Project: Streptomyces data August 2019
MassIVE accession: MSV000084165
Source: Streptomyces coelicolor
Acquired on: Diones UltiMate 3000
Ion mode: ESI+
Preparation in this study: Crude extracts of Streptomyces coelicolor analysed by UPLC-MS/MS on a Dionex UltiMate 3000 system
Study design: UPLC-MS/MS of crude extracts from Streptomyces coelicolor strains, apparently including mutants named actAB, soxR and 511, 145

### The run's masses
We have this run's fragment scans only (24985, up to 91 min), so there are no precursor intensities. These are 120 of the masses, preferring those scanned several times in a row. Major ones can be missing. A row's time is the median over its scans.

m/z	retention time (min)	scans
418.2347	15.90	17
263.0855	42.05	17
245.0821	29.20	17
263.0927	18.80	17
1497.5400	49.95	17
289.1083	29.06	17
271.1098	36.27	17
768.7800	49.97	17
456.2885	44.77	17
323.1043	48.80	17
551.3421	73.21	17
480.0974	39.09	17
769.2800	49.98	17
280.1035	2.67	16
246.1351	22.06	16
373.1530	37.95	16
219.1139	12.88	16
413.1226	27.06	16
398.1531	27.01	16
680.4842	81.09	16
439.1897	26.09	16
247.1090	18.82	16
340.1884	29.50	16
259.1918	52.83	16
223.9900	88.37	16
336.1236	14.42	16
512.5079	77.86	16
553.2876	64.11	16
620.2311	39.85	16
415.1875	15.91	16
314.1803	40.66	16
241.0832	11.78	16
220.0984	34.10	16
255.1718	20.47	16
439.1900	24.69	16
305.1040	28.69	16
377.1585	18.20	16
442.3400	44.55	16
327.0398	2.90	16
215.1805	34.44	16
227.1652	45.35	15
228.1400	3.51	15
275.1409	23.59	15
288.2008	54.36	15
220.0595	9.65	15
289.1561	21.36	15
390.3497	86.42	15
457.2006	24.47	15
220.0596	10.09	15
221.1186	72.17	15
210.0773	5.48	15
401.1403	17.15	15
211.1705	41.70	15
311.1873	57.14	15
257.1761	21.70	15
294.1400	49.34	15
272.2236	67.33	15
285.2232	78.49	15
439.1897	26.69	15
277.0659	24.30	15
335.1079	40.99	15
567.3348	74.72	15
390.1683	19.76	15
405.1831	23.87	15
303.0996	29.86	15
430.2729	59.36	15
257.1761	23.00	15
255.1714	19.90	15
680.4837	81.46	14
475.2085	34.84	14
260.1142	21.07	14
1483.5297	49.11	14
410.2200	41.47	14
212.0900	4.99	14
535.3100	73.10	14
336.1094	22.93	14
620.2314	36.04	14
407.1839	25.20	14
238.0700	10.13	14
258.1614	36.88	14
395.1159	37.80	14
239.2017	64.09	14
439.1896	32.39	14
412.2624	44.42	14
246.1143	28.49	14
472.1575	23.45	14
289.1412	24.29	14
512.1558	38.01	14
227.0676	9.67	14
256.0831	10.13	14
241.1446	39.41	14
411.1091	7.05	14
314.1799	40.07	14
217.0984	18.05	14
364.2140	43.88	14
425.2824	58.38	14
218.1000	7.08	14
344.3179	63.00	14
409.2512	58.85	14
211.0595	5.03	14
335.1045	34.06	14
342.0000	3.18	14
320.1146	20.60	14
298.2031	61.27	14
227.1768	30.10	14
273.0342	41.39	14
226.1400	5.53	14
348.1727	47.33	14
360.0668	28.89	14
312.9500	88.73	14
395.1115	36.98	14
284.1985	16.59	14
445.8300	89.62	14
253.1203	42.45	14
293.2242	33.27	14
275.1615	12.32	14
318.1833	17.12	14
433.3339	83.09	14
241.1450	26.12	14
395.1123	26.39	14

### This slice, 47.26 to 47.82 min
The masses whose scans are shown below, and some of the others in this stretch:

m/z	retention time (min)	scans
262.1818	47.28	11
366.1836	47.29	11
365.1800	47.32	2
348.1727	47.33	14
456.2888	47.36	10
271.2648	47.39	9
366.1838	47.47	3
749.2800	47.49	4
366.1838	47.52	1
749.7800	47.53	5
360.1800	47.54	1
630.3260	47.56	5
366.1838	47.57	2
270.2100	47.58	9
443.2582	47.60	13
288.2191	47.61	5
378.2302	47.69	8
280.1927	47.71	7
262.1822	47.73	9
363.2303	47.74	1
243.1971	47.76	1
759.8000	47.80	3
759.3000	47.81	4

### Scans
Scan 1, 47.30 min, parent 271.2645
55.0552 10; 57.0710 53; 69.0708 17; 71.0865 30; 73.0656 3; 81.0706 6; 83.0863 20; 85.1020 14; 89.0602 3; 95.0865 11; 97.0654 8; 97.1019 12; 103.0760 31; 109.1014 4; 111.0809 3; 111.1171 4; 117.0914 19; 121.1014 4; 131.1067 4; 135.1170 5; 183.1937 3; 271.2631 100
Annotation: Likely formula C17H34O2 ([M+H]+, ion C17H35O2+). Estimated probability 0.99. Likely class: Fatty Acyls.
Structure candidates for C17H34O2 [M+H]+, most likely first: Methyl hexadecanoate, CCCCCCCCCCCCCCCC(=O)OC, p=38% | none of these, p=62%
Fragment ions: 55.0552 = C4H7+ | 57.0710 = C4H9+ | 69.0708 = C5H9+ | 71.0865 = C5H11+ | 73.0656 = C4H9O+ | 81.0706 = C6H9+ | 83.0863 = C6H11+ | 85.1020 = C6H13+ | 95.0865 = C7H11+ | 97.0654 = C6H9O+ | 97.1019 = C7H13+ | 103.0760 = C5H11O2+ | 109.1014 = C8H13+ | 111.0809 = C7H11O+ | 111.1171 = C8H15+ | 117.0914 = C6H13O2+ | 121.1014 = C9H13+ | 131.1067 = C7H15O2+ | 135.1170 = C10H15+ | 271.2631 = C17H35O2+ (precursor)

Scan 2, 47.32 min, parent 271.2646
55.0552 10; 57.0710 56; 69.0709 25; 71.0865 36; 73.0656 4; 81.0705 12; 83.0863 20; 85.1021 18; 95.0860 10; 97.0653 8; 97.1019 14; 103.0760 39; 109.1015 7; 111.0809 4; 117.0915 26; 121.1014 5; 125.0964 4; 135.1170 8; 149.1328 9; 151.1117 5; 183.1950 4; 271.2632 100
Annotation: Likely formula C17H34O2 ([M+H]+, ion C17H35O2+). Estimated probability 0.99. Likely class: Fatty Acyls.
Structure candidates for C17H34O2 [M+H]+, most likely first: Methyl hexadecanoate, CCCCCCCCCCCCCCCC(=O)OC, p=38% | none of these, p=62%
Fragment ions: 55.0552 = C4H7+ | 57.0710 = C4H9+ | 69.0709 = C5H9+ | 71.0865 = C5H11+ | 73.0656 = C4H9O+ | 81.0705 = C6H9+ | 83.0863 = C6H11+ | 85.1021 = C6H13+ | 95.0860 = C7H11+ | 97.0653 = C6H9O+ | 97.1019 = C7H13+ | 103.0760 = C5H11O2+ | 109.1015 = C8H13+ | 111.0809 = C7H11O+ | 117.0915 = C6H13O2+ | 121.1014 = C9H13+ | 125.0964 = C8H13O+ | 135.1170 = C10H15+ | 149.1328 = C11H17+ | 271.2632 = C17H35O2+ (precursor)

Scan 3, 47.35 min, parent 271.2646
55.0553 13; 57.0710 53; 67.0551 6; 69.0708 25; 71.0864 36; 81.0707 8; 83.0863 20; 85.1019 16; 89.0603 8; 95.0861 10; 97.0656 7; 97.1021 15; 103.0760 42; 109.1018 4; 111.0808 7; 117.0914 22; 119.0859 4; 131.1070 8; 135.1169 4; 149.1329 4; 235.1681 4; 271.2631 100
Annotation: Likely formula C17H34O2 ([M+H]+, ion C17H35O2+). Estimated probability 0.98. Likely class: Fatty Acyls.
Structure candidates for C17H34O2 [M+H]+, most likely first: Methyl hexadecanoate, CCCCCCCCCCCCCCCC(=O)OC, p=38% | none of these, p=62%
Fragment ions: 55.0553 = C4H7+ | 57.0710 = C4H9+ | 67.0551 = C5H7+ | 69.0708 = C5H9+ | 71.0864 = C5H11+ | 81.0707 = C6H9+ | 83.0863 = C6H11+ | 85.1019 = C6H13+ | 95.0861 = C7H11+ | 97.0656 = C6H9O+ | 97.1021 = C7H13+ | 103.0760 = C5H11O2+ | 109.1018 = C8H13+ | 111.0808 = C7H11O+ | 117.0914 = C6H13O2+ | 131.1070 = C7H15O2+ | 135.1169 = C10H15+ | 149.1329 = C11H17+ | 271.2631 = C17H35O2+ (precursor)

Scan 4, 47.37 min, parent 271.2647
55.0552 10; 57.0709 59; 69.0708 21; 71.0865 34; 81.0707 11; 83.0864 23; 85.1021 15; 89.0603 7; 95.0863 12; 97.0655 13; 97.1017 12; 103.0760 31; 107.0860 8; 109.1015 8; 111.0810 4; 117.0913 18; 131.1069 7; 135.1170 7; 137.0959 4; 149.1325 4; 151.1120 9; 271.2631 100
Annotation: Likely formula C17H34O2 ([M+H]+, ion C17H35O2+). Estimated probability 0.98. Likely class: Fatty Acyls.
Structure candidates for C17H34O2 [M+H]+, most likely first: Methyl hexadecanoate, CCCCCCCCCCCCCCCC(=O)OC, p=38% | none of these, p=62%
Fragment ions: 55.0552 = C4H7+ | 57.0709 = C4H9+ | 69.0708 = C5H9+ | 71.0865 = C5H11+ | 81.0707 = C6H9+ | 83.0864 = C6H11+ | 85.1021 = C6H13+ | 95.0863 = C7H11+ | 97.0655 = C6H9O+ | 97.1017 = C7H13+ | 103.0760 = C5H11O2+ | 107.0860 = C8H11+ | 109.1015 = C8H13+ | 111.0810 = C7H11O+ | 117.0913 = C6H13O2+ | 131.1069 = C7H15O2+ | 135.1170 = C10H15+ | 149.1325 = C11H17+ | 271.2631 = C17H35O2+ (precursor)

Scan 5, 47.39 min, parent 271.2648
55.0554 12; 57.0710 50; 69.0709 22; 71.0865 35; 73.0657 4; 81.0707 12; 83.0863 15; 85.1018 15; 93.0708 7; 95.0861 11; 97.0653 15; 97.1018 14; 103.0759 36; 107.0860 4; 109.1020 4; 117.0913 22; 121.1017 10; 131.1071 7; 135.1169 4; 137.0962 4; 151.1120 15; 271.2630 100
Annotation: Likely formula C17H34O2 ([M+H]+, ion C17H35O2+). Estimated probability 0.97. Likely class: Fatty Acyls.
Structure candidates for C17H34O2 [M+H]+, most likely first: Methyl hexadecanoate, CCCCCCCCCCCCCCCC(=O)OC, p=38% | none of these, p=62%
Fragment ions: 57.0710 = C4H9+ | 69.0709 = C5H9+ | 71.0865 = C5H11+ | 73.0657 = C4H9O+ | 81.0707 = C6H9+ | 83.0863 = C6H11+ | 85.1018 = C6H13+ | 93.0708 = C7H9+ | 95.0861 = C7H11+ | 97.0653 = C6H9O+ | 97.1018 = C7H13+ | 103.0759 = C5H11O2+ | 107.0860 = C8H11+ | 109.1020 = C8H13+ | 117.0913 = C6H13O2+ | 121.1017 = C9H13+ | 131.1071 = C7H15O2+ | 135.1169 = C10H15+ | 271.2630 = C17H35O2+ (precursor)

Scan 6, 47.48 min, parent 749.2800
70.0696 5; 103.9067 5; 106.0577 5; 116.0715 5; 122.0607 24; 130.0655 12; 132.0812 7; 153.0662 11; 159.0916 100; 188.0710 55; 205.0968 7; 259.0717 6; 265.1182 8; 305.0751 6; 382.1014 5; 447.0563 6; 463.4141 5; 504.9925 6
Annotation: By mass alone: 159.0916 C10H11N2+, 132.0812 C9H10N+, 130.0655 C9H8N+, 122.0607 C7H8NO+. Often a marker: 159.0916 (tryptophan immonium); isomers are possible. Candidate ion formulas, none certain: C35H45N2O16+ 0.14.

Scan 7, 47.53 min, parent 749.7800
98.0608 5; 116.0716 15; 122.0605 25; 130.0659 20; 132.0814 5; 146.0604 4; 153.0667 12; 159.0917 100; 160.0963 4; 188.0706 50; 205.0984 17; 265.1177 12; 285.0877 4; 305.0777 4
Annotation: By mass alone: 159.0917 C10H11N2+, 130.0659 C9H8N+, 122.0605 C7H8NO+, 116.0716 C5H10NO2+. Often a marker: 159.0917 (tryptophan immonium), 130.0659 (indole methylene); isomers are possible.

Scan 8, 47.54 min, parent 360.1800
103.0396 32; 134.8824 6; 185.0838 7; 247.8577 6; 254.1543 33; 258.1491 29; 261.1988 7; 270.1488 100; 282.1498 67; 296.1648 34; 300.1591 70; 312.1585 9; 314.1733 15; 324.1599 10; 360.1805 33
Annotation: Likely formula C20H25NO5 ([M+H]+, ion C20H26NO5+). Estimated probability 0.94.
Fragment ions: 103.0396 = C4H7O3+ | 254.1543 = C17H20NO+ | 258.1491 = C16H20NO2+ | 270.1488 = C17H20NO2+ loss of C3H6O3 | 282.1498 = C18H20NO2+ loss of C2H6O3 | 296.1648 = C19H22NO2+ loss of CH2O2 + H2O | 300.1591 = C18H22NO3+ loss of C2H4O2 | 312.1585 = C19H22NO3+ loss of CH4O2 | 324.1599 = C20H22NO3+ loss of 2 H2O | 360.1805 = C20H26NO5+ (precursor)

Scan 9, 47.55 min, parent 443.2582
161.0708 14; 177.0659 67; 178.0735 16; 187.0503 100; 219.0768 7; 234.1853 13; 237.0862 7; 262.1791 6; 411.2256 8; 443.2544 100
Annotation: Candidate ion formulas, none certain: C25H35N2O5+ 0.11.

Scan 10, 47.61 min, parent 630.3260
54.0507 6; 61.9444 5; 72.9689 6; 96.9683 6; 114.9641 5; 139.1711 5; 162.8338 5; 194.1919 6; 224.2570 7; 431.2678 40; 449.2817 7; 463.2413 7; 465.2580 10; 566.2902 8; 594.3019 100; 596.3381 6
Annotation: Ion formula probably C33H48N3O7S+. Estimated probability 0.68.
Fragment ions: 194.1919 = C13H24N+ | 449.2817 = C28H37N2O3+ | 465.2580 = C28H37N2O2S+ | 594.3019 = C33H44N3O5S+ loss of 2 H2O | 596.3381 = C33H46N3O7+ loss of H2S

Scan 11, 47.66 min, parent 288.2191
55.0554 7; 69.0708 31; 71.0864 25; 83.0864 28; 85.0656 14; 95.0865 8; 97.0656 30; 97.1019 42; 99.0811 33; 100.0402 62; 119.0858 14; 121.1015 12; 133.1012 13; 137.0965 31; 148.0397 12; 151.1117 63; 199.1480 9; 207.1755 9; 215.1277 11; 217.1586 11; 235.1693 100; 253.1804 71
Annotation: The ion is C15H30NO4+. Estimated probability 0.97.
Fragment ions: 69.0708 = C5H9+ | 71.0864 = C5H11+ | 83.0864 = C6H11+ | 85.0656 = C5H9O+ | 95.0865 = C7H11+ | 97.0656 = C6H9O+ | 97.1019 = C7H13+ | 99.0811 = C6H11O+ | 119.0858 = C9H11+ | 121.1015 = C9H13+ | 133.1012 = C10H13+ | 137.0965 = C9H13O+ | 151.1117 = C10H15O+ | 199.1480 = C15H19+ | 207.1755 = C14H23O+ | 215.1277 = C11H19O4+ loss of C4H11N | 217.1586 = C15H21O+ | 235.1693 = C15H23O2+ loss of 2 H2O + NH3 | 253.1804 = C15H25O3+ loss of H2O + NH3

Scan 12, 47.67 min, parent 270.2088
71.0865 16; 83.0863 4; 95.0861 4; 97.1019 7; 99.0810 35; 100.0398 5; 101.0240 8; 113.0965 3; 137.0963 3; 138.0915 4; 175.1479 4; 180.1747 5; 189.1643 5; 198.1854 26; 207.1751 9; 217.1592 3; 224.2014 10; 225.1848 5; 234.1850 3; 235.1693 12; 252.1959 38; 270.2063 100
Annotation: The ion is C15H28NO3+. Estimated probability 0.99.
Fragment ions: 71.0865 = C5H11+ | 83.0863 = C6H11+ | 95.0861 = C7H11+ | 97.1019 = C7H13+ | 99.0810 = C6H11O+ | 100.0398 = C4H6NO2+ | 101.0240 = C4H5O3+ | 113.0965 = C7H13O+ | 137.0963 = C9H13O+ | 138.0915 = C8H12NO+ | 175.1479 = C13H19+ | 180.1747 = C12H22N+ loss of C3H6O3 | 189.1643 = C14H21+ | 198.1854 = C12H24NO+ loss of C3H4O2 | 207.1751 = C14H23O+ loss of CH5NO2 | 217.1592 = C15H21O+ loss of 2 H2O + NH3 | 224.2014 = C14H26NO+ loss of CH2O2 | 225.1848 = C14H25O2+ loss of CH3NO | 234.1850 = C15H24NO+ loss of 2 H2O | 235.1693 = C15H23O2+ loss of H2O + NH3 | 252.1959 = C15H26NO2+ loss of H2O | 270.2063 = C15H28NO3+ (precursor)

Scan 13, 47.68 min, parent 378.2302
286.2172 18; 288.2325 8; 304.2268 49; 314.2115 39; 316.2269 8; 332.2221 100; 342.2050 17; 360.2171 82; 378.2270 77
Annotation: Likely formula C21H31NO5 ([M+H]+, ion C21H32NO5+). Estimated probability 0.89.
Fragment ions: 286.2172 = C19H28NO+ loss of C2H4O4 | 288.2325 = C19H30NO+ loss of C2H2O4 | 304.2268 = C19H30NO2+ loss of C2H2O3 | 314.2115 = C20H28NO2+ loss of CH2O2 + H2O | 316.2269 = C20H30NO2+ loss of CH2O3 | 332.2221 = C20H30NO3+ loss of CH2O2 | 360.2171 = C21H30NO4+ loss of H2O | 378.2270 = C21H32NO5+ (precursor)

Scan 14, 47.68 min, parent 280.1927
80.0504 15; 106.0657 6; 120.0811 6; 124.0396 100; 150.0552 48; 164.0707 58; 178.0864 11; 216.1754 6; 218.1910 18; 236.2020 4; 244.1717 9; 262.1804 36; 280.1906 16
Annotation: The ion is C16H26NO3+. Estimated probability 1.00.
Fragment ions: 80.0504 = C5H6N+ | 106.0657 = C7H8N+ | 120.0811 = C8H10N+ | 124.0396 = C6H6NO2+ | 150.0552 = C8H8NO2+ | 164.0707 = C9H10NO2+ | 178.0864 = C10H12NO2+ | 216.1754 = C15H22N+ loss of CH2O2 + H2O | 218.1910 = C15H24N+ loss of CH2O3 | 236.2020 = C15H26NO+ loss of CO2 | 244.1717 = C16H22NO+ loss of 2 H2O | 262.1804 = C16H24NO2+ loss of H2O | 280.1906 = C16H26NO3+ (precursor)

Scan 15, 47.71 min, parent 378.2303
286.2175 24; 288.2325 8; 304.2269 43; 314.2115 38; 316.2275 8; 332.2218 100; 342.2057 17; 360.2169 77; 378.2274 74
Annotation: Likely formula C21H31NO5 ([M+H]+, ion C21H32NO5+). Estimated probability 0.89.
Fragment ions: 286.2175 = C19H28NO+ loss of C2H4O4 | 288.2325 = C19H30NO+ loss of C2H2O4 | 304.2269 = C19H30NO2+ loss of C2H2O3 | 314.2115 = C20H28NO2+ loss of CH2O2 + H2O | 316.2275 = C20H30NO2+ loss of CH2O3 | 332.2218 = C20H30NO3+ loss of CH2O2 | 342.2057 = C21H28NO3+ loss of 2 H2O | 360.2169 = C21H30NO4+ loss of H2O | 378.2274 = C21H32NO5+ (precursor)

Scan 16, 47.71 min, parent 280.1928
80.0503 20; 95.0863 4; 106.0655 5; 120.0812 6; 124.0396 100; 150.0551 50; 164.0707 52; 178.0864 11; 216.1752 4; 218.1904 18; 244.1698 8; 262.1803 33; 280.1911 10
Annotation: The ion is C16H26NO3+. Estimated probability 1.00.
Fragment ions: 80.0503 = C5H6N+ | 95.0863 = C7H11+ | 106.0655 = C7H8N+ | 120.0812 = C8H10N+ | 124.0396 = C6H6NO2+ | 150.0551 = C8H8NO2+ | 164.0707 = C9H10NO2+ | 178.0864 = C10H12NO2+ | 216.1752 = C15H22N+ loss of CH2O2 + H2O | 218.1904 = C15H24N+ loss of CH2O3 | 244.1698 = C16H22NO+ loss of 2 H2O | 262.1803 = C16H24NO2+ loss of H2O | 280.1911 = C16H26NO3+ (precursor)

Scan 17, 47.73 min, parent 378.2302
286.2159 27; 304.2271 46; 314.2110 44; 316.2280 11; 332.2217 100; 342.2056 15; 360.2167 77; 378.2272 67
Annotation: Likely formula C21H31NO5 ([M+H]+, ion C21H32NO5+). Estimated probability 0.89.
Fragment ions: 286.2159 = C19H28NO+ loss of C2H4O4 | 304.2271 = C19H30NO2+ loss of C2H2O3 | 314.2110 = C20H28NO2+ loss of CH2O2 + H2O | 316.2280 = C20H30NO2+ loss of CH2O3 | 332.2217 = C20H30NO3+ loss of CH2O2 | 342.2056 = C21H28NO3+ loss of 2 H2O | 360.2167 = C21H30NO4+ loss of H2O | 378.2272 = C21H32NO5+ (precursor)

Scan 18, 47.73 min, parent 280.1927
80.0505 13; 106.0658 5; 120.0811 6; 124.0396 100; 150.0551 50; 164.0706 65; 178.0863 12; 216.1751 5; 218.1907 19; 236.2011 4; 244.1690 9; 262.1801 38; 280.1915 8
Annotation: The ion is C16H26NO3+. Estimated probability 1.00.
Fragment ions: 80.0505 = C5H6N+ | 106.0658 = C7H8N+ | 120.0811 = C8H10N+ | 124.0396 = C6H6NO2+ | 150.0551 = C8H8NO2+ | 164.0706 = C9H10NO2+ | 178.0863 = C10H12NO2+ | 216.1751 = C15H22N+ loss of CH2O2 + H2O | 218.1907 = C15H24N+ loss of CH2O3 | 236.2011 = C15H26NO+ loss of CO2 | 244.1690 = C16H22NO+ loss of 2 H2O | 262.1801 = C16H24NO2+ loss of H2O | 280.1915 = C16H26NO3+ (precursor)

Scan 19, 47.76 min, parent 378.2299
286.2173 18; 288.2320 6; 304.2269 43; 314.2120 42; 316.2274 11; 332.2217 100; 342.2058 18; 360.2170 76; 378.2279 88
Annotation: Likely formula C21H31NO5 ([M+H]+, ion C21H32NO5+). Estimated probability 0.89.
Fragment ions: 286.2173 = C19H28NO+ loss of C2H4O4 | 288.2320 = C19H30NO+ loss of C2H2O4 | 304.2269 = C19H30NO2+ loss of C2H2O3 | 314.2120 = C20H28NO2+ loss of CH2O2 + H2O | 316.2274 = C20H30NO2+ loss of CH2O3 | 332.2217 = C20H30NO3+ loss of CH2O2 | 342.2058 = C21H28NO3+ loss of 2 H2O | 360.2170 = C21H30NO4+ loss of H2O | 378.2279 = C21H32NO5+ (precursor)

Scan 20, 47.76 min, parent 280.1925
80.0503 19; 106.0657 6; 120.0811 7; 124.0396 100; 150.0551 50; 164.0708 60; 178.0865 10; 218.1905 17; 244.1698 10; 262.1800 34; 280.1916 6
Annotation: The ion is C16H26NO3+. Estimated probability 1.00.
Fragment ions: 80.0503 = C5H6N+ | 106.0657 = C7H8N+ | 120.0811 = C8H10N+ | 124.0396 = C6H6NO2+ | 150.0551 = C8H8NO2+ | 164.0708 = C9H10NO2+ | 178.0865 = C10H12NO2+ | 218.1905 = C15H24N+ loss of CH2O3 | 244.1698 = C16H22NO+ loss of 2 H2O | 262.1800 = C16H24NO2+ loss of H2O | 280.1916 = C16H26NO3+ (precursor)

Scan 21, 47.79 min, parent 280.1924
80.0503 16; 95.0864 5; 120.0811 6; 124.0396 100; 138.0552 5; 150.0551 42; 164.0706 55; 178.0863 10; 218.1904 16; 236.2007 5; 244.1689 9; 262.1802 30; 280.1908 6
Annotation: The ion is C16H26NO3+. Estimated probability 1.00.
Fragment ions: 80.0503 = C5H6N+ | 95.0864 = C7H11+ | 120.0811 = C8H10N+ | 124.0396 = C6H6NO2+ | 138.0552 = C7H8NO2+ | 150.0551 = C8H8NO2+ | 164.0706 = C9H10NO2+ | 178.0863 = C10H12NO2+ | 218.1904 = C15H24N+ loss of CH2O3 | 236.2007 = C15H26NO+ loss of CO2 | 244.1689 = C16H22NO+ loss of 2 H2O | 262.1802 = C16H24NO2+ loss of H2O | 280.1908 = C16H26NO3+ (precursor)

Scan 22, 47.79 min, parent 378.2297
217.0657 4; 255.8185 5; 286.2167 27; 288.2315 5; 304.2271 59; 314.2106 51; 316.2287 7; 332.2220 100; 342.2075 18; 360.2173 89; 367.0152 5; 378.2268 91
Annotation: Likely formula C21H31NO5 ([M+H]+, ion C21H32NO5+). Estimated probability 0.89.
Fragment ions: 286.2167 = C19H28NO+ loss of C2H4O4 | 288.2315 = C19H30NO+ loss of C2H2O4 | 304.2271 = C19H30NO2+ loss of C2H2O3 | 314.2106 = C20H28NO2+ loss of CH2O2 + H2O | 316.2287 = C20H30NO2+ loss of CH2O3 | 332.2220 = C20H30NO3+ loss of CH2O2 | 342.2075 = C21H28NO3+ loss of 2 H2O | 360.2173 = C21H30NO4+ loss of H2O | 378.2268 = C21H32NO5+ (precursor)

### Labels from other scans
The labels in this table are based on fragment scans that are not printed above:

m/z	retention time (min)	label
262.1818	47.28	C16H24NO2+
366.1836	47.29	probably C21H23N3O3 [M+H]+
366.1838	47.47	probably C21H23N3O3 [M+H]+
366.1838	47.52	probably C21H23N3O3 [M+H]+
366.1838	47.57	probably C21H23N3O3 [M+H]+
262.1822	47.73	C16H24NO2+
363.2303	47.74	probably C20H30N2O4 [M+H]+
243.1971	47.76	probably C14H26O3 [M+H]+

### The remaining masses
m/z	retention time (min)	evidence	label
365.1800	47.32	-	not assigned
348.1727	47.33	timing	probably [M+H-H2O]+ of the molecule that gives 366.1836 (C21H23N3O3)
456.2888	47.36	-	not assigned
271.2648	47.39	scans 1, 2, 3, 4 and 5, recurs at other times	probably C17H34O2 [M+H]+ (perhaps background, or a peak's tail)
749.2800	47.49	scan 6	not assigned
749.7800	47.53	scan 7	not assigned
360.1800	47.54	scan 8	probably C20H25NO5 [M+H]+
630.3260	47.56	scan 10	tentatively C33H48N3O7S+
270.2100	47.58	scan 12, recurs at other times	C15H28NO3+ (perhaps background, or a peak's tail)
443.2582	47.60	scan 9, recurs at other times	not assigned (perhaps background, or a peak's tail)
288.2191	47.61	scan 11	C15H30NO4+
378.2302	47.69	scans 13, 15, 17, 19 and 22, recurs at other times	probably C21H31NO5 [M+H]+ (perhaps background, or a peak's tail)
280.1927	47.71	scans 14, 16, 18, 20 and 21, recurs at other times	C16H26NO3+ (perhaps background, or a peak's tail)
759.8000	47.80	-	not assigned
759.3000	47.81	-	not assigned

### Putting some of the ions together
- At 47.29 min, 2 masses probably come from one molecule, C21H23N3O3: 366.1836 [M+H]+ and 348.1727 [M+H-H2O]+.